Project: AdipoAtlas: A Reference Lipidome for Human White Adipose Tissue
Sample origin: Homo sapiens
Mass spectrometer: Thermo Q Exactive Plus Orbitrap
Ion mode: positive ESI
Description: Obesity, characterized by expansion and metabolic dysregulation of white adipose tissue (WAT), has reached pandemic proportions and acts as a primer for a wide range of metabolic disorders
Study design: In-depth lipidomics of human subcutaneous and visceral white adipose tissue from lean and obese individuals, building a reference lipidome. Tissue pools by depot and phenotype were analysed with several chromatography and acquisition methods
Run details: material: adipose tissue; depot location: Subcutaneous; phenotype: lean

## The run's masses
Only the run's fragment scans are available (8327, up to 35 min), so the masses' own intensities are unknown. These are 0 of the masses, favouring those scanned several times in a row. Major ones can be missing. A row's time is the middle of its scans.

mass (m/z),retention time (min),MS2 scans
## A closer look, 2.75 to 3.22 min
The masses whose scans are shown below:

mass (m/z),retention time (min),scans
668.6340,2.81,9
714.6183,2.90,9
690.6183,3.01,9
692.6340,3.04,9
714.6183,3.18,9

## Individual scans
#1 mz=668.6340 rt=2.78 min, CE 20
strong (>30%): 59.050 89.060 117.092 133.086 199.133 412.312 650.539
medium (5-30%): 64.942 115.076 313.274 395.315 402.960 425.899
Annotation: Tentative composition C45H82NO2+. Some main peaks are unassigned, so the spectrum may be mixed.

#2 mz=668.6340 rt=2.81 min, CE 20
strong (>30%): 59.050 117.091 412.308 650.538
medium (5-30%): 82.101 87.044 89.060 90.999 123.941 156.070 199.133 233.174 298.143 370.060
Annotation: Tentative composition C45H82NO2+. Some main peaks are unassigned, so the spectrum may be mixed.

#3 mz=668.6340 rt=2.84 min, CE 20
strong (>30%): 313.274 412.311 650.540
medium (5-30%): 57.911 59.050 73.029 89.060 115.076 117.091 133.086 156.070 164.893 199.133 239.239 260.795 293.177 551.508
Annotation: Tentative composition C45H82NO2+. Some main peaks are unassigned, so the spectrum may be mixed.

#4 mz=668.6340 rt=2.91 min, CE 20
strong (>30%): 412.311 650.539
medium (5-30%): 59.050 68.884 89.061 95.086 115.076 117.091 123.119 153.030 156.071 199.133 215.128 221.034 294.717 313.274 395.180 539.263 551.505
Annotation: Tentative composition C45H82NO2+. Some main peaks are unassigned, so the spectrum may be mixed.

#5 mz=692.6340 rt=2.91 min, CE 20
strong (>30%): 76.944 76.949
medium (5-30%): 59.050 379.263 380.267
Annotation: Tentative composition C47H82NO2+.

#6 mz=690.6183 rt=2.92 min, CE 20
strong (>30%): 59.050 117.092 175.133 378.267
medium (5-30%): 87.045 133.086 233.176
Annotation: Tentative composition C47H80NO2+.
Annotated peaks:
  m/z 59.050 C3H7O+
  m/z 87.045 C4H7O2+
  m/z 117.092 C6H13O2+

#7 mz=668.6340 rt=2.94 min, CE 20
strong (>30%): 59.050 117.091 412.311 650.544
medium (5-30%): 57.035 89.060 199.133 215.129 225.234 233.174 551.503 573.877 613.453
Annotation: Tentative composition C45H82NO2+. Some main peaks are unassigned, so the spectrum may be mixed.

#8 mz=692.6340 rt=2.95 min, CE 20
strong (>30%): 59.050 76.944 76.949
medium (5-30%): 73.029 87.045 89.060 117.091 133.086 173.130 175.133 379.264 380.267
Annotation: Tentative composition C47H82NO2+.

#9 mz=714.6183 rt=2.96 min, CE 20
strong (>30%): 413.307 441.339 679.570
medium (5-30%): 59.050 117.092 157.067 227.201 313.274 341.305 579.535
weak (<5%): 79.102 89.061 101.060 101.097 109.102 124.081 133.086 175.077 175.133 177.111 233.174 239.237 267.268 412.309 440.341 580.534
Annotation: Tentative composition C47H81NNaO2+. Another ion of the same compound would help confirm this.
Annotated peaks:
  m/z 59.050 C3H7O+
  m/z 117.092 C6H13O2+
  m/z 227.201 C14H27O2+

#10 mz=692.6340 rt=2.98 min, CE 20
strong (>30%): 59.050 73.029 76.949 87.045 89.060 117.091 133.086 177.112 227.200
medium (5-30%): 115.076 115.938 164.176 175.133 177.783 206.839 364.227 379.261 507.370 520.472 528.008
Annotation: Tentative composition C47H82NO2+.
Structure candidates for C47H78O2 [M+NH4]+, most likely first:
  CCCCCC=CCC=CCC=CCC=CCCCC(=O)OC1CCC2(C)C(CCC3C2CCC2(C)C(C(C)CCCC(C)C)CCC32)C1 0.13
  CCCCCC=CCC=CCC=CCCCCC(=O)OC1CCC2(C)C(=CCC3C2CCC2(C)C(C(C)CCC(CC)C(C)C)CCC32)C1 0.05
  other 0.82
Annotated peaks:
  m/z 59.050 C3H7O+
  m/z 73.029 C3H5O2+
  m/z 87.045 C4H7O2+
  m/z 115.076 C6H11O2+
  m/z 117.091 C6H13O2+
  m/z 227.200 C14H27O2+
  m/z 379.261 C26H35O2+

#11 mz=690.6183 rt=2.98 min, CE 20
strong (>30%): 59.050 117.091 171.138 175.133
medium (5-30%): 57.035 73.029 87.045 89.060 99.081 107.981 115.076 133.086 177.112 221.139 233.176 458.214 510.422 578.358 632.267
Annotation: Tentative composition C47H80NO2+.
Structure candidates for C47H76O2 [M+NH4]+, most likely first:
  CCC=CCC=CCC=CCC=CCCCCCC(=O)OC1CCC2(C)C(=CCC3C2CCC2(C)C(C(C)CCC(C)C(C)C)CCC32)C1 0.18
  SE 29:1/18:4, CCC=CCC=CCC=CCC=CCCCCC(=O)OC1CCC2(C)C(=CCC3C2CCC2(C)C(C(C)CCC(CC)C(C)C)CCC32)C1 0.08
  other 0.74
Annotated peaks:
  m/z 57.035 C3H5O+
  m/z 59.050 C3H7O+
  m/z 73.029 C3H5O2+
  m/z 87.045 C4H7O2+
  m/z 99.081 C6H11O+
  m/z 115.076 C6H11O2+
  m/z 117.091 C6H13O2+
  m/z 171.138 C10H19O2+

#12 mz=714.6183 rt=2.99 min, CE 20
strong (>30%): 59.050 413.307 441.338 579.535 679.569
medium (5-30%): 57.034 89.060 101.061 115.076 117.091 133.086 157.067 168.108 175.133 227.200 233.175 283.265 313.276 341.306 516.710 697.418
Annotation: Tentative composition C47H81NNaO2+. Another ion of the same compound would help confirm this.
Annotated peaks:
  m/z 57.034 C3H5O+
  m/z 59.050 C3H7O+
  m/z 101.061 C5H9O2+
  m/z 115.076 C6H11O2+
  m/z 117.091 C6H13O2+
  m/z 227.200 C14H27O2+
  m/z 283.265 C18H35O2+

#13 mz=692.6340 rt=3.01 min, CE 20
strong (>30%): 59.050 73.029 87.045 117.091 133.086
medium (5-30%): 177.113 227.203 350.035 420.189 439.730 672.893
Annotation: Tentative composition C47H82NO2+. A better scan would help confirm this.
Annotated peaks:
  m/z 59.050 C3H7O+
  m/z 73.029 C3H5O2+
  m/z 87.045 C4H7O2+
  m/z 117.091 C6H13O2+
  m/z 227.203 C14H27O2+

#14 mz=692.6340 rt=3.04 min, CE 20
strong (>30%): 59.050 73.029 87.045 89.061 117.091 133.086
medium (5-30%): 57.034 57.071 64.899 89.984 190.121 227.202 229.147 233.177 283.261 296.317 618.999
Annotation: Tentative composition C47H82NO2+.
Annotated peaks:
  m/z 57.034 C3H5O+
  m/z 57.071 C4H9+
  m/z 59.050 C3H7O+
  m/z 73.029 C3H5O2+
  m/z 87.045 C4H7O2+
  m/z 117.091 C6H13O2+
  m/z 227.202 C14H27O2+
  m/z 283.261 C18H35O2+

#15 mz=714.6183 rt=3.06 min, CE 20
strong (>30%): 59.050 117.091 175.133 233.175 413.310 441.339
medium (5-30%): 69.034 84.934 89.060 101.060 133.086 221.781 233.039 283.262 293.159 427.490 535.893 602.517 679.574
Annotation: Tentative composition C47H81NNaO2+. Another ion of the same compound would help confirm this.
Annotated peaks:
  m/z 59.050 C3H7O+
  m/z 69.034 C4H5O+
  m/z 101.060 C5H9O2+
  m/z 117.091 C6H13O2+
  m/z 283.262 C18H35O2+

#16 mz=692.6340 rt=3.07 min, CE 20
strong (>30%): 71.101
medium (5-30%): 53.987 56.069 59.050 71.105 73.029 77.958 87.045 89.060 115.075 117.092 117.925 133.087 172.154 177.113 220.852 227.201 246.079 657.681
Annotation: Tentative composition C47H82NO2+. A better scan would help confirm this. Some main peaks are unassigned, so the spectrum may be mixed.

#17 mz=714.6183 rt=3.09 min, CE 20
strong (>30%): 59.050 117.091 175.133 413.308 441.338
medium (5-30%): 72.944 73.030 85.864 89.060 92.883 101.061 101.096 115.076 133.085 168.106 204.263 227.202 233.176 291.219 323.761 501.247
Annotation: Tentative composition C47H81NNaO2+. Another ion of the same compound would help confirm this.
Annotated peaks:
  m/z 59.050 C3H7O+
  m/z 73.030 C3H5O2+
  m/z 101.061 C5H9O2+
  m/z 101.096 C6H13O+
  m/z 115.076 C6H11O2+
  m/z 117.091 C6H13O2+
  m/z 227.202 C14H27O2+

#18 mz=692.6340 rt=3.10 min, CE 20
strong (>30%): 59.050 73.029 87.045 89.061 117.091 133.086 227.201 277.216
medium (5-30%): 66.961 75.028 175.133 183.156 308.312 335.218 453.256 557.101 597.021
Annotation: Tentative composition C47H82NO2+.
Structure candidates for C47H78O2 [M+NH4]+, most likely first:
  CCCCCC=CCC=CCC=CCCCCC(=O)OC1CCC2(C)C(=CCC3C2CCC2(C)C(C(C)CCC(CC)C(C)C)CCC32)C1 0.06
  CCCCCC=CCC=CCC=CCC=CCCCC(=O)OC1CCC2(C)C(CCC3C2CCC2(C)C(C(C)CCCC(C)C)CCC32)C1 0.05
  other 0.89
Annotated peaks:
  m/z 59.050 C3H7O+
  m/z 73.029 C3H5O2+
  m/z 87.045 C4H7O2+
  m/z 117.091 C6H13O2+
  m/z 227.201 C14H27O2+
  m/z 277.216 C18H29O2+

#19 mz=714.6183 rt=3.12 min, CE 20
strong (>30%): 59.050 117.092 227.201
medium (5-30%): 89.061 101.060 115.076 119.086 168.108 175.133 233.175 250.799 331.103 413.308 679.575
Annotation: Tentative composition C47H81NNaO2+. Another ion of the same compound would help confirm this.
Annotated peaks:
  m/z 59.050 C3H7O+
  m/z 101.060 C5H9O2+
  m/z 115.076 C6H11O2+
  m/z 117.092 C6H13O2+
  m/z 119.086 C9H11+
  m/z 227.201 C14H27O2+

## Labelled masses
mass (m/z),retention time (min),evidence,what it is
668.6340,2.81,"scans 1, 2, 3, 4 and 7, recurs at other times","tentatively C45H82NO2+ (the spectrum may be mixed) (perhaps background, or a peak's tail)"
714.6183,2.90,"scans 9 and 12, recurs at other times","tentatively C47H81NNaO2+ (perhaps background, or a peak's tail)"
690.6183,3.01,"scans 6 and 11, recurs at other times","tentatively C47H80NO2+ (perhaps background, or a peak's tail)"
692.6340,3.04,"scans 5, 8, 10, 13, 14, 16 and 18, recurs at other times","tentatively C47H82NO2+ (perhaps background, or a peak's tail)"
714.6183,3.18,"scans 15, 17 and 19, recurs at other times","tentatively C47H81NNaO2+ (perhaps background, or a peak's tail)"